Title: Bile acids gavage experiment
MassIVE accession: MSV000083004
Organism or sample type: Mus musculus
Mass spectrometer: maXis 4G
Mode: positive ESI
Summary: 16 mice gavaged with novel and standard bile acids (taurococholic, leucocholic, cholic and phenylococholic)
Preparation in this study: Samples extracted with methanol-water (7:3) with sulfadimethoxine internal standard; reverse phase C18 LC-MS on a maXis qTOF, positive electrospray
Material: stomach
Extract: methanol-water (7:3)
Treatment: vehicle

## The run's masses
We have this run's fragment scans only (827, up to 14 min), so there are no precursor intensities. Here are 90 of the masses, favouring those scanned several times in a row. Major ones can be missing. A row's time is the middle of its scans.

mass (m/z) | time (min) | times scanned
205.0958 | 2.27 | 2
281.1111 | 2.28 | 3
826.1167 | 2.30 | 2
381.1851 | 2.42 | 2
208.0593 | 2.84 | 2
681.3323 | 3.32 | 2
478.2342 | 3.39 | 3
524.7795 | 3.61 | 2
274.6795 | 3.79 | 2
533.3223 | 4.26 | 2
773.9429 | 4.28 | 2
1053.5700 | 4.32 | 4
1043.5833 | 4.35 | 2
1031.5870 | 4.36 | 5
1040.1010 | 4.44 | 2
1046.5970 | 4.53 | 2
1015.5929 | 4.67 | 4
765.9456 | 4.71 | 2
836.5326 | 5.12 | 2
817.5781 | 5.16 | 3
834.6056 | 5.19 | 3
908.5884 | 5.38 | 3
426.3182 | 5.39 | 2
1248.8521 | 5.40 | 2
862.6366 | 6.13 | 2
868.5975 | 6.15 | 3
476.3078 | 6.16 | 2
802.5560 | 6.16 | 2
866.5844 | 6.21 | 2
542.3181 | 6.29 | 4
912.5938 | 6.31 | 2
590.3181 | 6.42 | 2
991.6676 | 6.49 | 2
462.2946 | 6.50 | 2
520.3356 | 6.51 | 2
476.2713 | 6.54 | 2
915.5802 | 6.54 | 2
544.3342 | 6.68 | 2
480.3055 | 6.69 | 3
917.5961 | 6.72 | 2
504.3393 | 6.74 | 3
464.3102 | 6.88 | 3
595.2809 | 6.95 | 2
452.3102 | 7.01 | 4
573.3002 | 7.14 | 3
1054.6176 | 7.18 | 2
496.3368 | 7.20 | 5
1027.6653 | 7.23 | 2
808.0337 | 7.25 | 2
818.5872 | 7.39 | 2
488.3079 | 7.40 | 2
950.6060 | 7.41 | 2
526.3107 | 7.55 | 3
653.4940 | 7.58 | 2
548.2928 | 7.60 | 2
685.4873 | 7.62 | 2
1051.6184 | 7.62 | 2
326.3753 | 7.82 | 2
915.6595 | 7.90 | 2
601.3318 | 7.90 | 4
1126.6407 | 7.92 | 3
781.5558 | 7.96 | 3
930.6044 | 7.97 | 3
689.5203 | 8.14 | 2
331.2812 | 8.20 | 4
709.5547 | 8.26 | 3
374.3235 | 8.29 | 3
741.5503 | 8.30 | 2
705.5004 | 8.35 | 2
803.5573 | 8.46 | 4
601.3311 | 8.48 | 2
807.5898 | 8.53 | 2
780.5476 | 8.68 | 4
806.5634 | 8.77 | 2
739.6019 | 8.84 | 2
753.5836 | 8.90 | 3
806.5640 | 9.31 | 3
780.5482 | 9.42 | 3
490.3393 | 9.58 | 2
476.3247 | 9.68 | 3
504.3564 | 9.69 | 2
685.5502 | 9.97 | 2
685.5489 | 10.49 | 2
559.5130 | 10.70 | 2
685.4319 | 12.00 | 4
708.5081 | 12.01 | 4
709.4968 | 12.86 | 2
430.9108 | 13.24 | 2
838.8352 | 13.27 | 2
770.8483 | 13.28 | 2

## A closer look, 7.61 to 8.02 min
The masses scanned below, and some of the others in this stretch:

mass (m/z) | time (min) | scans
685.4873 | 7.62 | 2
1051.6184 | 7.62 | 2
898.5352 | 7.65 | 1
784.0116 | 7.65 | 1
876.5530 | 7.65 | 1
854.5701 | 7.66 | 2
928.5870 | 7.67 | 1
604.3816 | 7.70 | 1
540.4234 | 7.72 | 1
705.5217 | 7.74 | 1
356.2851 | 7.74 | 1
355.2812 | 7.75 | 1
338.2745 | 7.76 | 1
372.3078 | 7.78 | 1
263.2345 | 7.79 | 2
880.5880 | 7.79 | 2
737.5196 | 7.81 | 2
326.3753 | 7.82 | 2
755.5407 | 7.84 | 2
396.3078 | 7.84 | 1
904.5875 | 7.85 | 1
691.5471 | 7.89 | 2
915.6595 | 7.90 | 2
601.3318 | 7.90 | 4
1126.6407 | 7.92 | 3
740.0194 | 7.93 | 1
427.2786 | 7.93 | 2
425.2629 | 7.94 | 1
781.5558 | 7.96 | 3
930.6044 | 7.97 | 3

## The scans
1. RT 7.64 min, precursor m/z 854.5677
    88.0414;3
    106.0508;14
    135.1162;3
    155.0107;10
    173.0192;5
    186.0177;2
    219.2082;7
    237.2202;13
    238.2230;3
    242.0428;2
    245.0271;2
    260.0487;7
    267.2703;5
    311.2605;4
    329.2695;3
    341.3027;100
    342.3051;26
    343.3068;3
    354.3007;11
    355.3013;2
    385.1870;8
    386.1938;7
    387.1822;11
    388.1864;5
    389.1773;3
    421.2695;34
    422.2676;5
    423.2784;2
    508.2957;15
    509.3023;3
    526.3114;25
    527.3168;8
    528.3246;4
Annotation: Best ion formula, uncertain: C43H85NO13P+. Confidence 0.65.
Peak assignments: 526.3114 C24H49NO9P+; 421.2695 C21H42O6P+; 385.1870 C19H29O8+; 354.3007 C21H40NO3+; 341.3027 C21H41O3+; 237.2202 C16H29O+; 155.0107 C3H8O5P+

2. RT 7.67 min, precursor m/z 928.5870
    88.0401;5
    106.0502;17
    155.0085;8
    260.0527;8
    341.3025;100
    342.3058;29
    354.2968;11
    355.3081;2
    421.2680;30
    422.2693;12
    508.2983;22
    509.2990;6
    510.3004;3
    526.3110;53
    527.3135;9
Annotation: By mass alone: 106.0502 C3H8NO3+, 88.0401 C3H6NO2+. No formula scored well. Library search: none.

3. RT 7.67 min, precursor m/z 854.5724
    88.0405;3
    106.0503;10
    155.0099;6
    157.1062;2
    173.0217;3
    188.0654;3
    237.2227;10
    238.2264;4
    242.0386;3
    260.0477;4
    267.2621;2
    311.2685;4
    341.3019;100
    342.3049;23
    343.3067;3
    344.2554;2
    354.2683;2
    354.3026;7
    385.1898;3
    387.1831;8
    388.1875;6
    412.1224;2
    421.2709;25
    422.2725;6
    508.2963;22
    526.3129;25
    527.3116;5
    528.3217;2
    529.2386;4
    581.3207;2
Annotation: Best ion formula, uncertain: C43H85NO13P+.

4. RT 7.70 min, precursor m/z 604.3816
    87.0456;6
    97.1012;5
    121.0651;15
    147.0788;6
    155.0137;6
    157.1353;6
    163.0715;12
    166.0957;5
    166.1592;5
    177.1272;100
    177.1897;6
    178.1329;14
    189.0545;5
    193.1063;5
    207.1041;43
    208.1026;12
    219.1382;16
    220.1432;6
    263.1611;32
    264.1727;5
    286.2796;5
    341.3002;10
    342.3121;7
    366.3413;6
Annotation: The ion is C34H54NO8+. A better scan would help confirm this. Confidence 0.91.
Peak assignments: 219.1382 C14H19O2+; 207.1041 C15H13N+•; 193.1063 C8H17O5+; 189.0545 C11H9O3+; 177.1272 C12H17O+; 166.1592 C11H20N+; 121.0651 C8H9O+; 97.1012 C7H13+

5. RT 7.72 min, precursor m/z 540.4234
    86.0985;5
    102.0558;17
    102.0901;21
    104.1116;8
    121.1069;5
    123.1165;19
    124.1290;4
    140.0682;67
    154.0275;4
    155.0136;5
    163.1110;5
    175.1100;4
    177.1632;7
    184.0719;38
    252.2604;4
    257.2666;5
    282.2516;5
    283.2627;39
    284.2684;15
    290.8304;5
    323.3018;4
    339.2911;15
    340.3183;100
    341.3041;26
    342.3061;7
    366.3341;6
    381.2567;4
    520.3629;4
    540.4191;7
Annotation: By mass alone: 123.1165 C9H15+, 102.0558 C4H8NO2+. No formula scored well. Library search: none.

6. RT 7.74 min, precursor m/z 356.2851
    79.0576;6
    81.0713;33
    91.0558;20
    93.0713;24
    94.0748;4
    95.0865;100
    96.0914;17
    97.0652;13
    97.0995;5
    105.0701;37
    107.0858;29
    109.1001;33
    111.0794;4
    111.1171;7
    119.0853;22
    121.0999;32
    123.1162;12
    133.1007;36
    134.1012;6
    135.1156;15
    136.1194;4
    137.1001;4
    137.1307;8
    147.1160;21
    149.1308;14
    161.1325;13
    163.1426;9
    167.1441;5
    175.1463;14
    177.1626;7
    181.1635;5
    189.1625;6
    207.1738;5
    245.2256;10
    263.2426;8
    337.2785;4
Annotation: Best ion formula, uncertain: C21H39O4+. What was isolated is the M+1 isotope of that ion.

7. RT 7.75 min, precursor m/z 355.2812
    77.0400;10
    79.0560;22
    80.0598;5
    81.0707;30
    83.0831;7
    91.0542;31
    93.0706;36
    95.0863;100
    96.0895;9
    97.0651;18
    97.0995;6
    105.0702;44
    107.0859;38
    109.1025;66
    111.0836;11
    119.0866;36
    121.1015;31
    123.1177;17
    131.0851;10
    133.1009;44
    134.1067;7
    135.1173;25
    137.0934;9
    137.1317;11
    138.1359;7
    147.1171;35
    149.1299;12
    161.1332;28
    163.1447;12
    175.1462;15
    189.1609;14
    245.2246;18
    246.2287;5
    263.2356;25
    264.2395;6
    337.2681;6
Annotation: C21H39O4+; most likely C21H38O4 as [M+H]+. No structure assigned. Confidence 0.99. Class: Fatty Acyls.
Peak assignments: 263.2356 C18H31O+ loss of C3H8O3; 245.2246 C18H29+; 161.1332 C12H17+; 147.1171 C11H15+; 137.1317 C10H17+; 135.1173 C10H15+; 133.1009 C10H13+; 131.0851 C10H11+; 121.1015 C9H13+; 107.0859 C8H11+; 105.0702 C8H9+; 97.0651 C6H9O+; 95.0863 C7H11+; 93.0706 C7H9+; 91.0542 C7H7+; 81.0707 C6H9+

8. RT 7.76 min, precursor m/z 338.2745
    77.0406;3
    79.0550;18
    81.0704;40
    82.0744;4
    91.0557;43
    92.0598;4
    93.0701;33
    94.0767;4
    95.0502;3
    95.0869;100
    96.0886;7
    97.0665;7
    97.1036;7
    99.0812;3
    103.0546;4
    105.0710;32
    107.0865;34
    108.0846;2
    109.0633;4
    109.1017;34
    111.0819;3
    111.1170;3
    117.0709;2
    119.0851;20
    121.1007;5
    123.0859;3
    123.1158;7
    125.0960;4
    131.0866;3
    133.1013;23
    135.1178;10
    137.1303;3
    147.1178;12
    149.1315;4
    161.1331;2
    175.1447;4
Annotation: By mass alone: 133.1013 C10H13+, 123.1158 C9H15+, 121.1007 C9H13+, 119.0851 C9H11+, 109.1017 C8H13+, 93.0701 C7H9+, 81.0704 C6H9+, 79.0550 C6H7+. No formula scored well. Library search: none.

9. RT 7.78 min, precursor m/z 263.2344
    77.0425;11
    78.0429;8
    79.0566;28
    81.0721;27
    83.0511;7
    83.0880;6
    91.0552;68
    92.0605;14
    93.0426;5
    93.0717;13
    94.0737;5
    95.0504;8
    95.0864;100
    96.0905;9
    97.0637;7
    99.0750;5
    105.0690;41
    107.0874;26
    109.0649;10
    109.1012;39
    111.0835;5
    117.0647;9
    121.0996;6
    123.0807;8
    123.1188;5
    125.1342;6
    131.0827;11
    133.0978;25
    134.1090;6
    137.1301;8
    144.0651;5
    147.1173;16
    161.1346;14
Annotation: Best ion formula, uncertain: C18H31O+.

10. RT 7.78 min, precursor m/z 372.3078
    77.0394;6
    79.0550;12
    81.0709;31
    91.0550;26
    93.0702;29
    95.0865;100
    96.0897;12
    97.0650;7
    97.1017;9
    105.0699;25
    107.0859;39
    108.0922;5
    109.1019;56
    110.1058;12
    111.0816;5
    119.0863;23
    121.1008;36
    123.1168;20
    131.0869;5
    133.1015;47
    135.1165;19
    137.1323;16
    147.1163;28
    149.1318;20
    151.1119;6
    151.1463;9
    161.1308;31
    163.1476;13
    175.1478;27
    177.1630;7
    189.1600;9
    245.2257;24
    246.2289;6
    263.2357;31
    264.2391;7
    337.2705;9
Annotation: Comes out with scan 7, and together they fit one molecule, C21H38O4, as [M+H]+ there and [M+NH4]+ here. Lipid MG 18:2 (C21H38O4, [M+NH4]+), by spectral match. Class: monoacylglycerol.
Peak assignments: 263.2357 C18H31O+; 245.2257 C18H29+; 177.1630 C13H21+; 175.1478 C13H19+; 163.1476 C12H19+; 151.1119 C10H15O+; 149.1318 C11H17+; 147.1163 C11H15+; 137.1323 C10H17+; 135.1165 C10H15+; 133.1015 C10H13+; 123.1168 C9H15+; 121.1008 C9H13+; 119.0863 C9H11+; 109.1019 C8H13+; 107.0859 C8H11+; 105.0699 C8H9+; 97.1017 C7H13+; 97.0650 C6H9O+; 93.0702 C7H9+; 91.0550 C7H7+; 79.0550 C6H7+; 77.0394 C6H5+

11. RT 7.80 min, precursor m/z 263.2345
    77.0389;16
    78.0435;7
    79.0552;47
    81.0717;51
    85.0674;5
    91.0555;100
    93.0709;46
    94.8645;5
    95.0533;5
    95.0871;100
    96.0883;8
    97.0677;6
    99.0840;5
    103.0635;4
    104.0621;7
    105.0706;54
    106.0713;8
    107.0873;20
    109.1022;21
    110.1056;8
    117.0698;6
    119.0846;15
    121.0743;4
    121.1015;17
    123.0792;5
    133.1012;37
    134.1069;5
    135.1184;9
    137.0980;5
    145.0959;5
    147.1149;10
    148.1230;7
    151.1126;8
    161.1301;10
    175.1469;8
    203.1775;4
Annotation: Best ion formula, uncertain: C18H31O+.

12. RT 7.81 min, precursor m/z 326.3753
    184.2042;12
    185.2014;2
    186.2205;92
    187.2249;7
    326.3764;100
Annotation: [M]+ of C22H48N: Didecyl-dimethylammonium, CCCCCCCCCC[N+](C)(C)CCCCCCCCCC, or an isomer much like it. Confidence 0.96. Class: Organonitrogen compounds.
Peak assignments: 326.3764 C22H48N+ (precursor); 186.2205 C12H28N+

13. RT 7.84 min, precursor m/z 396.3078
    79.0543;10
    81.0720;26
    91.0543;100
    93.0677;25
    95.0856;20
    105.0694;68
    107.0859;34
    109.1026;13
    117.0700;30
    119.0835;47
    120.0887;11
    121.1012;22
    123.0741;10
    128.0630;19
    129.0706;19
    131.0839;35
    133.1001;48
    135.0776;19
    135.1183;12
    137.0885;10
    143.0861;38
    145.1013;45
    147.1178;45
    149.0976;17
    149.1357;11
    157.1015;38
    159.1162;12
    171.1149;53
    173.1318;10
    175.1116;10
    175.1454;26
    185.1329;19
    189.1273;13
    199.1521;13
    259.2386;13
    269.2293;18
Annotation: A weak lead: MG 20:4, C23H38O4, [M+NH4]+. Confidence 0.56.
Peak assignments: 189.1273 C13H17O+; 185.1329 C14H17+; 175.1116 C12H15O+; 173.1318 C13H17+; 159.1162 C12H15+; 157.1015 C12H13+; 145.1013 C11H13+; 143.0861 C11H11+; 133.1001 C10H13+; 129.0706 C10H9+; 121.1012 C9H13+; 117.0700 C9H9+; 107.0859 C8H11+; 105.0694 C8H9+; 95.0856 C7H11+; 91.0543 C7H7+; 79.0543 C6H7+

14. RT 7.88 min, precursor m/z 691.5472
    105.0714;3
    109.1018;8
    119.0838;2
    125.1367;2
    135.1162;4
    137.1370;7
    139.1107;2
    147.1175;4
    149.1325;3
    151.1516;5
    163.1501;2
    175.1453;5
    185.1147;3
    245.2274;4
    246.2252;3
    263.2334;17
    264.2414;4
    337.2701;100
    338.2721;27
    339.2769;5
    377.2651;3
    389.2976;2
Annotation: Best ion formula, uncertain: C42H75O7+. A better scan would help confirm this. Some main peaks are unassigned, so the spectrum may be mixed.

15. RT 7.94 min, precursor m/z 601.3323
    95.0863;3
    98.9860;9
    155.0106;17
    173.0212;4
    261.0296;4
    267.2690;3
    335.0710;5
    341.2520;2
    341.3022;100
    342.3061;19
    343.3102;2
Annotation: The ion is C27H54O12P+.

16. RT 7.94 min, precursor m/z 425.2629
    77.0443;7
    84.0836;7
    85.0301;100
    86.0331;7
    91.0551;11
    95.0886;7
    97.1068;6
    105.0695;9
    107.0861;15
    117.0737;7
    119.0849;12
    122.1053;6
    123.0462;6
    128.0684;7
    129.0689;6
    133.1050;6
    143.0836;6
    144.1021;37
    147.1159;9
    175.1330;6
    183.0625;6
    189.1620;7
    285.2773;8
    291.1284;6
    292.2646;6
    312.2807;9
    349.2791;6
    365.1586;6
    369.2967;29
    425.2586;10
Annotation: Best ion formula, uncertain: C25H38NaO4+. This ion alone may not settle the call. Some main peaks are unassigned, so the spectrum may be mixed.

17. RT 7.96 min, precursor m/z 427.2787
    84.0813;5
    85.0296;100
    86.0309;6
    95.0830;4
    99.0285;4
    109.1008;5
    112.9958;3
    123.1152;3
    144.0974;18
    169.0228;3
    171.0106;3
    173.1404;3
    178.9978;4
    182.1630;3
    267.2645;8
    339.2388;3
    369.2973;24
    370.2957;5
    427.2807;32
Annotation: The ion is C25H40NaO4+. This ion alone may not settle the call.

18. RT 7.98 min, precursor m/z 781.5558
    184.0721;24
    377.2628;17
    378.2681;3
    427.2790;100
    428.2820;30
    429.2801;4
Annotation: A weak lead: PC 36:5, C44H78NO8P, [M+H]+. What was isolated is the M+1 isotope of that ion. Confidence 0.60.

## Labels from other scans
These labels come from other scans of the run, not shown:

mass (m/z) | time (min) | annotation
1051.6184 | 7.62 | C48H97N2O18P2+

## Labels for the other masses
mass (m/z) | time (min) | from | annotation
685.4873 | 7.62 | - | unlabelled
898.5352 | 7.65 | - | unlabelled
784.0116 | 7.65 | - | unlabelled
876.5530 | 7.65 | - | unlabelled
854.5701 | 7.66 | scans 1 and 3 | tentatively C43H85NO13P+
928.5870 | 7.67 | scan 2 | unlabelled
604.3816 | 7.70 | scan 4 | probably C34H54NO8+
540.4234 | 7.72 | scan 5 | unlabelled
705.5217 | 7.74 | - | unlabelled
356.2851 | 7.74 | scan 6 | perhaps an isotope peak of C21H39O4+
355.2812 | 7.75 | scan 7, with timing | probably [M+H]+ of the molecule that gives 372.3078 (putatively MG 18:2)
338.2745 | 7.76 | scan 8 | unlabelled
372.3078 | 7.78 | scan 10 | putatively MG 18:2, C21H38O4 [M+NH4]+
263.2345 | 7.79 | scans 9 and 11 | tentatively C18H31O+
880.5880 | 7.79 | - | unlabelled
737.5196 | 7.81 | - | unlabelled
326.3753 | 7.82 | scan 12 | Didecyl-dimethylammonium or an isomer, C22H48N [M]+, usually a lab contaminant
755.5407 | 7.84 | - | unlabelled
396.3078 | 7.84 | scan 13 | tentatively MG 20:4, C23H38O4 [M+NH4]+
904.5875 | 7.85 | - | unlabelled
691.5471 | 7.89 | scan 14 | tentatively C42H75O7+ (the spectrum may be mixed)
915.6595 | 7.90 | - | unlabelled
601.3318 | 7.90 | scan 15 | probably C27H54O12P+
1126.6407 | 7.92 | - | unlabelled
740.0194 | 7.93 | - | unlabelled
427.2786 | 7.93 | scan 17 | probably C25H40NaO4+
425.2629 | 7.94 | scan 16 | tentatively C25H38NaO4+ (the spectrum may be mixed)
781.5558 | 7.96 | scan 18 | perhaps an isotope peak of C44H79NO8P+
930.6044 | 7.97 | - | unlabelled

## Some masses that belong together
- At 7.78 min, 2 masses probably come from one molecule, putatively MG 18:2 (C21H38O4): 372.3078 [M+NH4]+ and 355.2812 [M+H]+.